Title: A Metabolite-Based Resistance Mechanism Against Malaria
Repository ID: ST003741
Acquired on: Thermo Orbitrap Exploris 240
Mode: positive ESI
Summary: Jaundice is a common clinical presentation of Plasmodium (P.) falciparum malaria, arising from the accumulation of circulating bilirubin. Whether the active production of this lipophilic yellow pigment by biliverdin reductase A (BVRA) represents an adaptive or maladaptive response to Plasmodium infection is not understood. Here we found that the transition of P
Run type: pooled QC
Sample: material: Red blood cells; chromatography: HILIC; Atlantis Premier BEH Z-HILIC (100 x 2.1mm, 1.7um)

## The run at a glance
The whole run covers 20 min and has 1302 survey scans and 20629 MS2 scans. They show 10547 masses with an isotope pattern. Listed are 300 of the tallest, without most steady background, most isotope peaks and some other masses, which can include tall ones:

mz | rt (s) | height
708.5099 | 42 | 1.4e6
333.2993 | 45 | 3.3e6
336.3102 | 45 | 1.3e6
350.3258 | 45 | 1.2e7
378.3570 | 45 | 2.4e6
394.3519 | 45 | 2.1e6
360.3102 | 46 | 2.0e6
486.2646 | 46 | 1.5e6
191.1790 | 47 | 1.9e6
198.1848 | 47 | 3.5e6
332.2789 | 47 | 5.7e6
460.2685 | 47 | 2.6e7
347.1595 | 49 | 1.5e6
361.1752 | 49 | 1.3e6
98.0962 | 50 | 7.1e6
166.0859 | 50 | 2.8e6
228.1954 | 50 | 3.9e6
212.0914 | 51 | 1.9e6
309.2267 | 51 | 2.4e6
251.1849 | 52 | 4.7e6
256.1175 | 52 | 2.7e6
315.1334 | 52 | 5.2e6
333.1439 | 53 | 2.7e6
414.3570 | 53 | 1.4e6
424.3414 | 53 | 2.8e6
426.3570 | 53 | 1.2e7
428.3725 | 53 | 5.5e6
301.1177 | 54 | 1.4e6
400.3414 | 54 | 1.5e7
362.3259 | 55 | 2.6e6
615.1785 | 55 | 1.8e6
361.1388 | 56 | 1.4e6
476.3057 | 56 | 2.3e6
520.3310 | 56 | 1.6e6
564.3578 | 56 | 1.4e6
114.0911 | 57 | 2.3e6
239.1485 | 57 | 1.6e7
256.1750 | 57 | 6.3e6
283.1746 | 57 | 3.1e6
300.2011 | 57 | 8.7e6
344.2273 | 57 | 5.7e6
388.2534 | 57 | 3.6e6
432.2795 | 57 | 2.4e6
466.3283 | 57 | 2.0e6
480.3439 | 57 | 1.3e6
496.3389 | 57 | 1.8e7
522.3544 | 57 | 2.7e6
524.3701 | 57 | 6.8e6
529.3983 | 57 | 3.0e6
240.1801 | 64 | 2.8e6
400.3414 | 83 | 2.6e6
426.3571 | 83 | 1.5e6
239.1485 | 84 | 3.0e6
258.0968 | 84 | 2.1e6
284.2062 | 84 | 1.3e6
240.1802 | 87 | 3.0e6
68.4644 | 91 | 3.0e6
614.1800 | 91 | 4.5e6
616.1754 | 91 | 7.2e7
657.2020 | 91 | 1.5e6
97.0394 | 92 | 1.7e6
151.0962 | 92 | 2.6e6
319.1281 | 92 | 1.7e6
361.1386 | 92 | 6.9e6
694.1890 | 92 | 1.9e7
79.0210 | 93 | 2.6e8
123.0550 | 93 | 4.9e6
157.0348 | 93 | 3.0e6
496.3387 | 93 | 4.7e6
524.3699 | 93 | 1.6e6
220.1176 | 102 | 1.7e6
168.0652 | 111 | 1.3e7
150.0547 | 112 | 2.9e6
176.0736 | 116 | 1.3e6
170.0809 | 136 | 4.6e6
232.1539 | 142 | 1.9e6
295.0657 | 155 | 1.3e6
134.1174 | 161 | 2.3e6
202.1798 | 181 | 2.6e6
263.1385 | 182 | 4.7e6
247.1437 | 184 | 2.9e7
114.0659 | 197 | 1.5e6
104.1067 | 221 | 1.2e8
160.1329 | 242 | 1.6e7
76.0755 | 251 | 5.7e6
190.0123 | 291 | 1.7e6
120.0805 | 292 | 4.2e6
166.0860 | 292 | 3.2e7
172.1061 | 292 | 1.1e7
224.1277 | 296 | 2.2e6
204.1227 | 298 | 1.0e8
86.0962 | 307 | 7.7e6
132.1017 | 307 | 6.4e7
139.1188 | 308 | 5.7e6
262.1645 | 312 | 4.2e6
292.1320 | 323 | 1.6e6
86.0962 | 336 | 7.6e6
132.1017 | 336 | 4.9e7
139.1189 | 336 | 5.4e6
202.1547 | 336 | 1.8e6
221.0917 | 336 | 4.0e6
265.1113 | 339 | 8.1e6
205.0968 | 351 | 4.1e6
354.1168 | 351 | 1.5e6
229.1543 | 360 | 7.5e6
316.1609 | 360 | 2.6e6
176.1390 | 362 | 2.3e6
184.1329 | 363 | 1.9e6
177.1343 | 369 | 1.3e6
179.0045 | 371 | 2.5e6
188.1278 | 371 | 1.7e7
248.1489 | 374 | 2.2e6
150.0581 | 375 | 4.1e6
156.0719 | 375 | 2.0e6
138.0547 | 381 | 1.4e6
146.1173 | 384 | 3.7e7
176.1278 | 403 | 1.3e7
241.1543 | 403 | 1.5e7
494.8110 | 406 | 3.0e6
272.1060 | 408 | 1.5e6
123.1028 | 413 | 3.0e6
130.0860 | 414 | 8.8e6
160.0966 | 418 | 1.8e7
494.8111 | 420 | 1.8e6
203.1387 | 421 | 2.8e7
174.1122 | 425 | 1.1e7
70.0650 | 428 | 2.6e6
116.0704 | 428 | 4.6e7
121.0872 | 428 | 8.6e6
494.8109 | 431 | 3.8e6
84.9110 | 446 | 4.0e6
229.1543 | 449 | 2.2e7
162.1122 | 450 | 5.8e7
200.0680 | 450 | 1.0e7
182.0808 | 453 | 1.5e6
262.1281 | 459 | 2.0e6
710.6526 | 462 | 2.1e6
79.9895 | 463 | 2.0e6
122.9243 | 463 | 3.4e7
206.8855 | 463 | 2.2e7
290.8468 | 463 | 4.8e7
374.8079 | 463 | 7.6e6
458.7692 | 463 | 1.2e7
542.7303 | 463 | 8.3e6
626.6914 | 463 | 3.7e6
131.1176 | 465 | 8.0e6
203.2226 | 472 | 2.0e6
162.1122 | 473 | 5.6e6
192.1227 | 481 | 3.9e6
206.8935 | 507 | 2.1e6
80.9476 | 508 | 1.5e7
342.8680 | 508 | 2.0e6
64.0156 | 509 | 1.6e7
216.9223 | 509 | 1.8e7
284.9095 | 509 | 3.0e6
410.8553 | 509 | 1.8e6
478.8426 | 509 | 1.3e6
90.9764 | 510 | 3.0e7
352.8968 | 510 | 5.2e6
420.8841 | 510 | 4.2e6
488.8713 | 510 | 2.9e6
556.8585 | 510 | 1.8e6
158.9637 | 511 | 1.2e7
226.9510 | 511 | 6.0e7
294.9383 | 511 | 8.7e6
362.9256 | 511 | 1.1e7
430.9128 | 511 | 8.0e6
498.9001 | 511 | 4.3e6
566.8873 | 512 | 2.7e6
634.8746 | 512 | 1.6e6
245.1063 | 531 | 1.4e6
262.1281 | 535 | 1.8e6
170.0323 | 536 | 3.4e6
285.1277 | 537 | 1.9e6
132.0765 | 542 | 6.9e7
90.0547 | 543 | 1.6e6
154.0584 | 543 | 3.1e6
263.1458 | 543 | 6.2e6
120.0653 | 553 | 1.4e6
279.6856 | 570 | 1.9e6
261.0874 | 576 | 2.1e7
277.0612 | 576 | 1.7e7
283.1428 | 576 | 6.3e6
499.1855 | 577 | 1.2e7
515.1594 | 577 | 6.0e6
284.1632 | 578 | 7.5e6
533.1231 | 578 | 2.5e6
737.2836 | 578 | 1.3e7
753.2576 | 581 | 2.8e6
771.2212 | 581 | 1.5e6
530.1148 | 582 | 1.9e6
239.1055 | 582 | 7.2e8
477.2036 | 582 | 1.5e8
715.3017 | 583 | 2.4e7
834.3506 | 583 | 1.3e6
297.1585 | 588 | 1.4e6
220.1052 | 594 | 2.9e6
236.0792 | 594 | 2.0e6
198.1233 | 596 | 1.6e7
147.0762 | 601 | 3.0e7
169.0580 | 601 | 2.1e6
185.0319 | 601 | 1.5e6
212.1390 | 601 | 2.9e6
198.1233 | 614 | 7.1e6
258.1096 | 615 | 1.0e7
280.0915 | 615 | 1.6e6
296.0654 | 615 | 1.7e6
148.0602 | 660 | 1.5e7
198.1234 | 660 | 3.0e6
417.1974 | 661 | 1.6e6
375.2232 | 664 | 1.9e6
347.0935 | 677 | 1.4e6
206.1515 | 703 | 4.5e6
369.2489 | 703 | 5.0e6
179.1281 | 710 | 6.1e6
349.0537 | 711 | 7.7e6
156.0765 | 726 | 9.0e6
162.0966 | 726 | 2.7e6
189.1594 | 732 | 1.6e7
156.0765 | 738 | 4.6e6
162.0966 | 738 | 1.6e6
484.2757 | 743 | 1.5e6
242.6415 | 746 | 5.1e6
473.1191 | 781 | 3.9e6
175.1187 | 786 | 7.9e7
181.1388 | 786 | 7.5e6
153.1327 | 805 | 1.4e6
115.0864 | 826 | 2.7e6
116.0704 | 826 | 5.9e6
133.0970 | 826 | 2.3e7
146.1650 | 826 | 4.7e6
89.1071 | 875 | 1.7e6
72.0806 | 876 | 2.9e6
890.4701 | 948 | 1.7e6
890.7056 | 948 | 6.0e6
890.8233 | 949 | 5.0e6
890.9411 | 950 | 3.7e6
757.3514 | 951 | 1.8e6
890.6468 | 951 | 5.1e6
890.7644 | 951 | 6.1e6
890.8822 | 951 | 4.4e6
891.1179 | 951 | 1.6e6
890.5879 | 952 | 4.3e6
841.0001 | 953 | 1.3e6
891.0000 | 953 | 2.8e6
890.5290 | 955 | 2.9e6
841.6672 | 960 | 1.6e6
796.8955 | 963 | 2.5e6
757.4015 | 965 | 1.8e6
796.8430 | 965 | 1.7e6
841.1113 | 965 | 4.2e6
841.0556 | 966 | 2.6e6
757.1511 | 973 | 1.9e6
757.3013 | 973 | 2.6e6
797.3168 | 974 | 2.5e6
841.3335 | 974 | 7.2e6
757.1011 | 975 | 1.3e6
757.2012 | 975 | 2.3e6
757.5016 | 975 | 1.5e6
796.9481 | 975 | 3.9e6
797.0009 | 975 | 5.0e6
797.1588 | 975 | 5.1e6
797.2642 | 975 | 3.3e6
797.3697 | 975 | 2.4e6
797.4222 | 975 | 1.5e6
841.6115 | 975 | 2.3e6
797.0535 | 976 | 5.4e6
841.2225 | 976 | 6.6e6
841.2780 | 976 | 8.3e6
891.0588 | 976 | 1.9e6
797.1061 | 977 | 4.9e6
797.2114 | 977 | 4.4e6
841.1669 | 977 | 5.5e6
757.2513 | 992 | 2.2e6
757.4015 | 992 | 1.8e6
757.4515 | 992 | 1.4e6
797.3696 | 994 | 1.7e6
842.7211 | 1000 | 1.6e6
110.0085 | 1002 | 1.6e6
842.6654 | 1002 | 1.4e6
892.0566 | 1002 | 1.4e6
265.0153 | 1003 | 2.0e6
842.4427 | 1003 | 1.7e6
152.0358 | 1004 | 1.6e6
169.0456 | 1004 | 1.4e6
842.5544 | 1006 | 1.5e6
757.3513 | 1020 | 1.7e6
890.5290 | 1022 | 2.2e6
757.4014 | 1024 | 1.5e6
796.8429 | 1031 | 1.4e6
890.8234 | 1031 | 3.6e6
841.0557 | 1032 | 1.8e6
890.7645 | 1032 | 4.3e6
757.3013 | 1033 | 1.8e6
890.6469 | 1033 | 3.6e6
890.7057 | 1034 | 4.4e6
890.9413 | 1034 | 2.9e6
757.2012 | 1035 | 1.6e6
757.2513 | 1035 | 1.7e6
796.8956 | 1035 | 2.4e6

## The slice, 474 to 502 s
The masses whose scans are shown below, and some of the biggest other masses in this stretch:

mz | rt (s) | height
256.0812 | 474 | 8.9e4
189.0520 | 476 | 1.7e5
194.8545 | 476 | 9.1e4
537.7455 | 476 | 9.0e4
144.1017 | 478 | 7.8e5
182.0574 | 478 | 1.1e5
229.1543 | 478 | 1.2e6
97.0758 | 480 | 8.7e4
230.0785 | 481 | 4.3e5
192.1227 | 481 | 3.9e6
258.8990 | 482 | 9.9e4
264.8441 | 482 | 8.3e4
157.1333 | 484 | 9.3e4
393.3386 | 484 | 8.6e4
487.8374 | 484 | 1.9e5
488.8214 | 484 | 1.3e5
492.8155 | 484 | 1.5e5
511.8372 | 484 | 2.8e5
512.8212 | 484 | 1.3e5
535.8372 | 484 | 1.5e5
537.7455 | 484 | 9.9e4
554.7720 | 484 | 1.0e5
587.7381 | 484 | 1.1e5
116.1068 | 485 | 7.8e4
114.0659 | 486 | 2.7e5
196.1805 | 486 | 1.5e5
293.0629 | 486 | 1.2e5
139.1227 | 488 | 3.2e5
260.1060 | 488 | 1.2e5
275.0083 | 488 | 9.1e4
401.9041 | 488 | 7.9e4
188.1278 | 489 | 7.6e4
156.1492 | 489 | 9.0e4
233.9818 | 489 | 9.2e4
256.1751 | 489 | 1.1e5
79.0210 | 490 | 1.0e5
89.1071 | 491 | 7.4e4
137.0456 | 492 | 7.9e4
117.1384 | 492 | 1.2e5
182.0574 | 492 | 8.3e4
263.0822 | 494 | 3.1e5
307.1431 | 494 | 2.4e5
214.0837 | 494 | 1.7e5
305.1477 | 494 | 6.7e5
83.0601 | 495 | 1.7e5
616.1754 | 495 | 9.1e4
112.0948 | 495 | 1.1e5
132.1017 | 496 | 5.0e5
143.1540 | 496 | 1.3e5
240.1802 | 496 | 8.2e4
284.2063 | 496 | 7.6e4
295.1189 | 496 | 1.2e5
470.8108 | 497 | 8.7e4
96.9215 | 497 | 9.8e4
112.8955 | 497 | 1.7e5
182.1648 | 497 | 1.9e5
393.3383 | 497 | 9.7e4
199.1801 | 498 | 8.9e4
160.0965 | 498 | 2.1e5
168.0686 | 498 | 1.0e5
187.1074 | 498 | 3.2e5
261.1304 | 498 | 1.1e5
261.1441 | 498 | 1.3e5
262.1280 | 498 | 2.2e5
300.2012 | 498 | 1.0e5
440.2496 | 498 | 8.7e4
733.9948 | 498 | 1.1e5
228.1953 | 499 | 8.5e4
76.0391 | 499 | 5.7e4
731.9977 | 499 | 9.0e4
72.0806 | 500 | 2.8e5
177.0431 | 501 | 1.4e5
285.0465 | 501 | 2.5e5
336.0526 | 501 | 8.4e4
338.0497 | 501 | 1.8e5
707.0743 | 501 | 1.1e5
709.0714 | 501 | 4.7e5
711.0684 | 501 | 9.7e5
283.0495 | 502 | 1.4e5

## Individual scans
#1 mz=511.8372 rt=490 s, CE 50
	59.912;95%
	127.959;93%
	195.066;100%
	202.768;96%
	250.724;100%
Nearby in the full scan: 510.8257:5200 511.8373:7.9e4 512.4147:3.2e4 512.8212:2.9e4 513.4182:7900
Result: Reads as inorganic or metal-containing ion.

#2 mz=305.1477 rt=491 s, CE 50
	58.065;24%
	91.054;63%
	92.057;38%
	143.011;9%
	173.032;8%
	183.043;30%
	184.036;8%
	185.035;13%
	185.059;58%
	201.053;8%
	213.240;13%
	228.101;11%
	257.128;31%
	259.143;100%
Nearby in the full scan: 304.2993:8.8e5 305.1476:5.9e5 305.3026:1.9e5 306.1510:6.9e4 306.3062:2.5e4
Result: Precursor loses CH2O2 to 259.143. By mass alone: 91.054 C7H7+, 58.065 C3H8N+. Commonly read as 91.054 (benzyl or tropylium), though other structures fit.

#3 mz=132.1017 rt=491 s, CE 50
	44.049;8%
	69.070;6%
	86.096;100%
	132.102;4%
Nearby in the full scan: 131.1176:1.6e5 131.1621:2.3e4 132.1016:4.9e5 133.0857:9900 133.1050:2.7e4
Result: Likely Leucine, CC(C)CC(N)C(=O)O or a close isomer (C6H13NO2, [M+H]+). Likely class: Carboxylic acids and derivatives.
Fragment ions:
- m/z 44.049 C2H6N+ loss of C4H8O2
- m/z 69.070 C5H9+ loss of CH5NO2
- m/z 86.096 C5H12N+ loss of CH2O2
- m/z 132.102 precursor

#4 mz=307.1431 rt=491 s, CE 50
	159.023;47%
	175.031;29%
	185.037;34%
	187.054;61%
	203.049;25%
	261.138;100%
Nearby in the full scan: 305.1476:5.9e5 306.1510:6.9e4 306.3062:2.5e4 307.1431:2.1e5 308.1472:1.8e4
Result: Ranked ion formulas (unconfirmed): C19H19N2O2+, score 0.50. Precursor loses CH2O2 to 261.138.

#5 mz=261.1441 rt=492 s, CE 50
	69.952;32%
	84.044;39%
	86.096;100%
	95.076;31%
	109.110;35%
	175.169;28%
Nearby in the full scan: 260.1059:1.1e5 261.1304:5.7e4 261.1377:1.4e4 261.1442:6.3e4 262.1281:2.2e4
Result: Tentative composition C11H21N2O5+. The spectrum may be mixed.
Candidates for C11H20N2O5 [M+H]+, with the chance of each:
- gamma-Glutamylleucine, CC(C)CC(NC(=O)CCC(N)C(=O)O)C(=O)O, p=0.13
- gamma-Glu-Ile, CCC(C)C(NC(=O)CCC(N)C(=O)O)C(=O)O, p=0.03
- not listed, p=0.84
Fragment ions:
- m/z 84.044 C4H6NO+
- m/z 86.096 C5H12N+

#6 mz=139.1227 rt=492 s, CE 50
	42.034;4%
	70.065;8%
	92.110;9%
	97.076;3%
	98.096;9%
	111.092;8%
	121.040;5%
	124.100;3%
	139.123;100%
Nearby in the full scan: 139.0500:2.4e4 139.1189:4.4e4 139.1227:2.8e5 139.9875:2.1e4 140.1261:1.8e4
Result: Ion formula C8H15N2+; adduct and structure open.
Fragment ions:
- m/z 42.034 C2H4N+ loss of C6H11N
- m/z 70.065 C4H8N+ loss of C4H7N
- m/z 97.076 C5H9N2+ loss of C3H6
- m/z 98.096 C6H12N+ loss of C2H3N
- m/z 111.092 C6H11N2+ loss of C2H4
- m/z 139.123 precursor

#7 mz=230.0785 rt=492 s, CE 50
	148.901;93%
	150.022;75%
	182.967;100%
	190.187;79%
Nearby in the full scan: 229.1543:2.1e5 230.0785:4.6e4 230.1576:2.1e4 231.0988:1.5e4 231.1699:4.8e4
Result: Ion formula C8H17KNO4+; adduct and structure open. Another ion of the same compound would help confirm this. Some main peaks are unassigned, so the spectrum may be mixed.

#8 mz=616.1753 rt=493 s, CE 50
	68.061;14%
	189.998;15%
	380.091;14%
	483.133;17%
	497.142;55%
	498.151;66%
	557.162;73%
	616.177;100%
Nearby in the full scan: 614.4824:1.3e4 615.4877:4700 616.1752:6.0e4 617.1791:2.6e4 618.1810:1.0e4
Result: Ranked ion formulas (unconfirmed): C24H36NNaO14P+, score 0.20.

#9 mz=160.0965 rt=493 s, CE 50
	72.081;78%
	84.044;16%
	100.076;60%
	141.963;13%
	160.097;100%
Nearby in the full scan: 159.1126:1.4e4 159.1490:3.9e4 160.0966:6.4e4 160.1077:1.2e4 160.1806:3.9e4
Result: Ion C7H14NO3+, likely [M+H]+ of C7H13NO3; structure open. Likely class: Carboxylic acids and derivatives. The spectrum may be mixed.
Fragment ions:
- m/z 72.081 C4H10N+ loss of C3H4O3
- m/z 84.044 C4H6NO+ loss of C3H8O2
- m/z 100.076 C5H10NO+ loss of C2H4O2
- m/z 160.097 precursor

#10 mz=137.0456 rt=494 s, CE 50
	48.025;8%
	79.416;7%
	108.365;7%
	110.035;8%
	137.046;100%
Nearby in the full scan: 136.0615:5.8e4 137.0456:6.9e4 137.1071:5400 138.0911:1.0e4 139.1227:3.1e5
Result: Ion formula C5H5N4O+; adduct and structure open. This scan alone may not settle the call.

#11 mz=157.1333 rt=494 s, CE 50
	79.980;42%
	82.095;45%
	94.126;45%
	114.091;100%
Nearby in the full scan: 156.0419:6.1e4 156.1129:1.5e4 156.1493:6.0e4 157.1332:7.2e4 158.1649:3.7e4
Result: Tentative composition C8H17N2O+. Some main peaks are unassigned, so the spectrum may be mixed.

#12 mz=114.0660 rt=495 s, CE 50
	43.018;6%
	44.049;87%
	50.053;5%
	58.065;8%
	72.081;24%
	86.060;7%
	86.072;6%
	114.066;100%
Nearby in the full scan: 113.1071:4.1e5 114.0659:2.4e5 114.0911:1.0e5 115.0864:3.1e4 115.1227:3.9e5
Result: Likely Creatinine, CN1CC(=O)NC1=N (C4H7N3O, [M+H]+). Likely class: Carboxylic acids and derivatives.
Candidates for C4H7N3O [M+H]+, with the chance of each:
- Creatinine, CN1CC(=O)NC1=N, p=0.87
- not listed, p=0.13
Fragment ions:
- m/z 43.018 C2H3O+ loss of C2H5N3
- m/z 44.049 C2H6N+ loss of C2H2N2O
- m/z 58.065 C3H8N+ loss of CN2O
- m/z 86.072 C3H8N3+ loss of CO
- m/z 114.066 precursor

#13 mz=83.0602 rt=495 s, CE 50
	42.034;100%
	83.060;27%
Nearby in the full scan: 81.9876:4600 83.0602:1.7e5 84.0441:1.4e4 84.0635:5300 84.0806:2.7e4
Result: Ion formula C4H7N2+; adduct and structure open. This scan alone may not settle the call.
Fragment ions:
- m/z 42.034 C2H4N+ loss of C2H3N
- m/z 83.060 precursor

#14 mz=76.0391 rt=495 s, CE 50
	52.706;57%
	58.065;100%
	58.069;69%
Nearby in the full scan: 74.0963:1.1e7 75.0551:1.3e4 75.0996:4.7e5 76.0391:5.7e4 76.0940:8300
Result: Tentative composition C2H6NO2+. This scan alone may not settle the call. Some main peaks are unassigned, so the spectrum may be mixed.

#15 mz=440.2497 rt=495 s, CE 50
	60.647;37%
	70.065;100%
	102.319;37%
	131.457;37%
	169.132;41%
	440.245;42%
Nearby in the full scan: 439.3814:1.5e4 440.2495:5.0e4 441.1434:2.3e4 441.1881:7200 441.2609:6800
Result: Ion C20H34N5O6+, likely [M+H]+ of C20H33N5O6; structure open. Likely class: Polypeptides. This scan alone may not settle the call.
Candidates for C20H33N5O6 [M+H]+, with the chance of each:
- CC(C)C(N)C(=O)N1CCCC1C(=O)N1CCCC1C(=O)NC(CCC(N)=O)C(=O)O (in silico), p=0.07
- CC(C)C(NC(=O)C1CCCN1C(=O)C1CCCN1)C(=O)NC(CCC(N)=O)C(=O)O (in silico), p=0.05
- not listed, p=0.88
Fragment ions:
- m/z 70.065 C4H8N+
- m/z 440.245 precursor

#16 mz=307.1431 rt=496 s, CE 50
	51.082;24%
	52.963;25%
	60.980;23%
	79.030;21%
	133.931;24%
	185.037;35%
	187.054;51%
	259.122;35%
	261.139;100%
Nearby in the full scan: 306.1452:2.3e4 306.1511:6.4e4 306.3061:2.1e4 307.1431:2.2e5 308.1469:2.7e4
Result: Ranked ion formulas (unconfirmed): C19H19N2O2+, score 0.57. If right, neutral C19H18N2O2, [M+H]+. If C19H19N2O2+: assigned product ions: 261.139 C18H17N2+, 259.122 C18H15N2+. Precursor loses CH2O2 to 261.139.

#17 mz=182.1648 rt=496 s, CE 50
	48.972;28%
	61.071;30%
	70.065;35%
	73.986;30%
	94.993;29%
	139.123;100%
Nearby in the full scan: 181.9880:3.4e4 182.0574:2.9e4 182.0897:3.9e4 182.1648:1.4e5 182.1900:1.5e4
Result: Tentative composition C10H20N3+. The spectrum may be mixed.
Fragment ions:
- m/z 70.065 C4H8N+
- m/z 139.123 C8H15N2+ loss of C2H5N

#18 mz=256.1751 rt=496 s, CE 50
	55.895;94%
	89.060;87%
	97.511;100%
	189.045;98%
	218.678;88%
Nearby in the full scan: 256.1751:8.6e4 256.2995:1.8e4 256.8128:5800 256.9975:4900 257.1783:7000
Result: Ion formula C10H26NO6+; adduct and structure open. Another ion of the same compound would help confirm this. Some main peaks are unassigned, so the spectrum may be mixed.

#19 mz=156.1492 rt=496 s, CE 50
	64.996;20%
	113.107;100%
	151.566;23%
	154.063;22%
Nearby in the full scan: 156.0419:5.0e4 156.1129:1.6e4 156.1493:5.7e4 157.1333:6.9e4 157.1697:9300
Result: Ion formula C8H18N3+; adduct and structure open. The spectrum may be mixed.
Fragment ions:
- m/z 113.107 C6H13N2+ loss of C2H5N

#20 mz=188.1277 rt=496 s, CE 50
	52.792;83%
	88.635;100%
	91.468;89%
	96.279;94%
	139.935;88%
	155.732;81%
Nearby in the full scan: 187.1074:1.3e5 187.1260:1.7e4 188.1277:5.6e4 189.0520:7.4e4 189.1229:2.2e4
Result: Tentative composition C9H18NO3+. This scan alone may not settle the call. Some main peaks are unassigned, so the spectrum may be mixed.

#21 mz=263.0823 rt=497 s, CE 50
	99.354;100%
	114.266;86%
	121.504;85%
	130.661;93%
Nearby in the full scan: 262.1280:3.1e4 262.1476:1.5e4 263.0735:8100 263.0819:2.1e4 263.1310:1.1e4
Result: Tentative composition C8H20KN2O3S+. Another ion of the same compound would help confirm this. Some main peaks are unassigned, so the spectrum may be mixed. The spectrum may be mixed.

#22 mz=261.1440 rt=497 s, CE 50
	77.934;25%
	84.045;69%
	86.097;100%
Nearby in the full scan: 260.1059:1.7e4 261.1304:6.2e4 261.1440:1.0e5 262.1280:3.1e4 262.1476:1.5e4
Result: Tentative composition C11H21N2O5+. Likely class: Carboxylic acids and derivatives.
Candidates for C11H20N2O5 [M+H]+, with the chance of each:
- gamma-Glu-Ile, CCC(C)C(NC(=O)CCC(N)C(=O)O)C(=O)O, p=0.28
- 2-[[(4S)-4-amino-4-carboxybutanoyl]amino]hexanoic acid, CCCCC(NC(=O)CCC(N)C(=O)O)C(=O)O, p=0.13
- Glu-Leu, CC(C)CC(NC(=O)C(N)CCC(=O)O)C(=O)O, p=0.07
- gamma-Glutamylleucine, CC(C)CC(NC(=O)CCC(N)C(=O)O)C(=O)O, p=0.05
- 2-[[(2S)-2-aminohexanoyl]amino]pentanedioic acid, CCCCC(N)C(=O)NC(CCC(=O)O)C(=O)O, p=0.04
- not listed, p=0.43
Fragment ions:
- m/z 84.045 C4H6NO+
- m/z 86.097 C5H12N+

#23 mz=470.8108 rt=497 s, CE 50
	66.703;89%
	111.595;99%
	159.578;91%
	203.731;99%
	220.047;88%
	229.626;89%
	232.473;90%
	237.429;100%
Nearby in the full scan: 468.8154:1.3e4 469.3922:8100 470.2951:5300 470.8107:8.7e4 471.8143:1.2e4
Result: Reads as inorganic or metal-containing ion. This scan alone may not settle the call.

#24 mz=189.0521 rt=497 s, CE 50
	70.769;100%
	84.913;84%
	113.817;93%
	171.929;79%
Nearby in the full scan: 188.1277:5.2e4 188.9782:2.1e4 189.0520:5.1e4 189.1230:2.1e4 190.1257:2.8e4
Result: Tentative composition C6H14KO4+. Another ion of the same compound would help confirm this. Some main peaks are unassigned, so the spectrum may be mixed.

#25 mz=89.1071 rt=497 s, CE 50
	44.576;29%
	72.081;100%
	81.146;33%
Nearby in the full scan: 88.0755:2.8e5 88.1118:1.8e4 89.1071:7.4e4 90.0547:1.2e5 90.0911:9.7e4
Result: Ion formula C4H13N2+; adduct and structure open. Likely class: Organonitrogen compounds. This scan alone may not settle the call.
Candidates for C4H12N2 [M+H]+, with the chance of each:
- Putrescine, NCCCCN, p=0.13
- 1,1-Dimethylethylenediamine, CN(C)CCN, p=0.04
- N-Ethylethylenediamine, CCNCCN, p=0.03
- not listed, p=0.80
Fragment ions:
- m/z 72.081 C4H10N+ loss of NH3

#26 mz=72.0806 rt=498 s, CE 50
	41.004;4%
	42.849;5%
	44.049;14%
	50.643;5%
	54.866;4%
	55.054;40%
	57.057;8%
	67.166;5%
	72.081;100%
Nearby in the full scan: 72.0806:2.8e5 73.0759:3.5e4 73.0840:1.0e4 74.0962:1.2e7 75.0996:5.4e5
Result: Ion C4H10N+, likely [M+H]+ of C4H9N; structure open.
Candidates, with the chance of each:
- Pyrrolidine, C1CCNC1 as [M+H]+, p=0.21
- 1-amino-2-methylpropan-2-ol, CC(C)(O)CN as [M+H-H2O]+, p=0.05
- not listed, p=0.74
Fragment ions:
- m/z 44.049 C2H6N+ loss of C2H4
- m/z 55.054 C4H7+ loss of NH3
- m/z 72.081 precursor

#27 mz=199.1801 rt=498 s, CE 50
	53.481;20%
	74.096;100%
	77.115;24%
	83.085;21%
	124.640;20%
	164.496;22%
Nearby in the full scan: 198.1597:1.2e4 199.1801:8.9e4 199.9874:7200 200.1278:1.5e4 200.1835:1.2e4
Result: Ion C11H23N2O+, likely [M+H]+ of C11H22N2O; structure open. Likely class: Organic carbonic acids and derivatives. This scan alone may not settle the call.
Candidates for C11H22N2O [M+H]+, with the chance of each:
- 3-cyclohexyl-1,1-diethylurea, CCN(CC)C(=O)NC1CCCCC1, p=0.18
- not listed, p=0.82
Fragment ions:
- m/z 74.096 C4H12N+
- m/z 83.085 C6H11+

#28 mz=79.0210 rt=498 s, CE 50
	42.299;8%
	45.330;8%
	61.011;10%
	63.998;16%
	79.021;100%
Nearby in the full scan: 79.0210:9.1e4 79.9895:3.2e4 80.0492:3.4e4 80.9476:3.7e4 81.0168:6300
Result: Likely Dimethyl sulfoxide, C[S+](C)[O-] (C2H6OS, [M+H]+).
Candidates for C2H6OS [M+H]+, with the chance of each:
- Dimethyl sulfoxide, C[S+](C)[O-], p=0.90
- not listed, p=0.10
Fragment ions:
- m/z 61.011 C2H5S+ loss of H2O
- m/z 79.021 precursor

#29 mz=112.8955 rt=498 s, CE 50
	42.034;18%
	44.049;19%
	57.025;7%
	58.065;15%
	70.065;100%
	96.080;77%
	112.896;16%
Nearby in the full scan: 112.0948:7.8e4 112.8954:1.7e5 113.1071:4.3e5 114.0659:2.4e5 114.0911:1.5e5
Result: Unassigned. The spectrum may be mixed.

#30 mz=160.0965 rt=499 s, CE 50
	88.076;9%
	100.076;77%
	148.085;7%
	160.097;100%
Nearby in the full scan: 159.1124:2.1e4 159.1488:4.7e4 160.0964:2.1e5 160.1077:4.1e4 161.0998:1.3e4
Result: Ion C7H14NO3+, likely [M+H]+ of C7H13NO3; structure open.
Candidates for C7H13NO3 [M+H]+, with the chance of each:
- C2:0 N-Acyl 5-aminovaleric acid, CC(=O)NCCCCC(=O)O, p=0.30
- not listed, p=0.70
Fragment ions:
- m/z 88.076 C4H10NO+ loss of C3H4O2
- m/z 100.076 C5H10NO+ loss of C2H4O2
- m/z 160.097 precursor

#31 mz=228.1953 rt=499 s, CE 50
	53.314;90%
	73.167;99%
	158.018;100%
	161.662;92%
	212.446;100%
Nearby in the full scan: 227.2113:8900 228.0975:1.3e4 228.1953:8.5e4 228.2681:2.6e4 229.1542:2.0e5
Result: Ion formula C13H26NO2+; adduct and structure open. This scan alone may not settle the call. Some main peaks are unassigned, so the spectrum may be mixed.

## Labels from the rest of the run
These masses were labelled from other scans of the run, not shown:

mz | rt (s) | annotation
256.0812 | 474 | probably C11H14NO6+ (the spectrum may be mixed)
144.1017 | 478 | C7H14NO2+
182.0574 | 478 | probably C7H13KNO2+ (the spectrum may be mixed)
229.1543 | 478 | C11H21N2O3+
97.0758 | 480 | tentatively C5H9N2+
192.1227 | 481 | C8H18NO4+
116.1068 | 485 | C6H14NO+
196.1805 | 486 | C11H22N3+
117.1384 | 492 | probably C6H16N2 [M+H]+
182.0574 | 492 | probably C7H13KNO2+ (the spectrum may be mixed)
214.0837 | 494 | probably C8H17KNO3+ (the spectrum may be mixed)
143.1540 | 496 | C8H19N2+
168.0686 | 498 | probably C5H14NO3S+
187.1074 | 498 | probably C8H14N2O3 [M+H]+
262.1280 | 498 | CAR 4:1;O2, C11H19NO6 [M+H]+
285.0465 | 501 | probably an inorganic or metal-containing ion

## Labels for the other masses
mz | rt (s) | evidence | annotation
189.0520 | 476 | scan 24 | tentatively C6H14KO4+ (the spectrum may be mixed)
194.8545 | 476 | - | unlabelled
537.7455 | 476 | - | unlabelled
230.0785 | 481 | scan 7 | probably C8H17KNO4+ (the spectrum may be mixed)
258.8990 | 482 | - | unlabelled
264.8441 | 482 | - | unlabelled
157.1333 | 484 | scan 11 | tentatively C8H17N2O+ (the spectrum may be mixed)
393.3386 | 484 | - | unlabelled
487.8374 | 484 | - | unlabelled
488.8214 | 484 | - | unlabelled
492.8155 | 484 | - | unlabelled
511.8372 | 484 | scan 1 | probably an inorganic or metal-containing ion
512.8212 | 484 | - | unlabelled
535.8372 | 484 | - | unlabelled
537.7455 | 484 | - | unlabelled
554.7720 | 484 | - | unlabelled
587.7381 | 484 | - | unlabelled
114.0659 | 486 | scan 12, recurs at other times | likely Creatinine, C4H7N3O [M+H]+ (perhaps background, or a peak's tail)
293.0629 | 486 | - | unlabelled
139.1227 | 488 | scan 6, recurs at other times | C8H15N2+ (perhaps background, or a peak's tail)
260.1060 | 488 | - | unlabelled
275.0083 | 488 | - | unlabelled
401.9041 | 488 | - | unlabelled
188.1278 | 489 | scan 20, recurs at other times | tentatively C9H18NO3+ (the spectrum may be mixed) (perhaps background, or a peak's tail)
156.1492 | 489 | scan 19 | C8H18N3+ (the spectrum may be mixed)
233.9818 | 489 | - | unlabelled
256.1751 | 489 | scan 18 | probably C10H26NO6+ (the spectrum may be mixed)
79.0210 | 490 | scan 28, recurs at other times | likely Dimethyl sulfoxide, C2H6OS [M+H]+, usually a lab contaminant (perhaps background, or a peak's tail)
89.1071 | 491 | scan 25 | probably C4H13N2+
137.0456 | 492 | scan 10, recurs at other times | probably C5H5N4O+ (perhaps background, or a peak's tail)
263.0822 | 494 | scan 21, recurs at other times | tentatively C8H20KN2O3S+ (the spectrum may be mixed) (perhaps background, or a peak's tail)
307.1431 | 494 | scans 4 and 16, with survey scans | probably an isotope peak of 305.1477
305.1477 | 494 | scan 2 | unlabelled
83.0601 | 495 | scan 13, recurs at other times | probably C4H7N2+ (perhaps background, or a peak's tail)
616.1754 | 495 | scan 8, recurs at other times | unlabelled (perhaps background, or a peak's tail)
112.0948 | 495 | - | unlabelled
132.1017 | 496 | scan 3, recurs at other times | likely Leucine or an isomer, C6H13NO2 [M+H]+ (perhaps background, or a peak's tail)
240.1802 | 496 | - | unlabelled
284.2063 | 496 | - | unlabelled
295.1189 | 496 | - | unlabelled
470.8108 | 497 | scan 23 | probably an inorganic or metal-containing ion
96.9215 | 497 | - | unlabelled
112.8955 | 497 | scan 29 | unlabelled
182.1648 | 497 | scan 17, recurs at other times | tentatively C10H20N3+ (the spectrum may be mixed) (perhaps background, or a peak's tail)
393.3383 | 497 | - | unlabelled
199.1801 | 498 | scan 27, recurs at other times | probably C11H22N2O [M+H]+ (perhaps background, or a peak's tail)
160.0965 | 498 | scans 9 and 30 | probably C7H13NO3 [M+H]+ (the spectrum may be mixed)
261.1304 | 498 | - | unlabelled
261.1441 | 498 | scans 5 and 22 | tentatively C11H21N2O5+ (the spectrum may be mixed)
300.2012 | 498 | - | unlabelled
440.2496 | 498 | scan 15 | probably C20H33N5O6 [M+H]+
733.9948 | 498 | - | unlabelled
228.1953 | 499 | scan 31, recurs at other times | probably C13H26NO2+ (the spectrum may be mixed) (perhaps background, or a peak's tail)
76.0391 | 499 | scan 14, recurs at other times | tentatively C2H6NO2+ (the spectrum may be mixed) (perhaps background, or a peak's tail)
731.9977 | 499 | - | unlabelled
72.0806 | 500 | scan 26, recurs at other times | probably C4H9N [M+H]+ (perhaps background, or a peak's tail)
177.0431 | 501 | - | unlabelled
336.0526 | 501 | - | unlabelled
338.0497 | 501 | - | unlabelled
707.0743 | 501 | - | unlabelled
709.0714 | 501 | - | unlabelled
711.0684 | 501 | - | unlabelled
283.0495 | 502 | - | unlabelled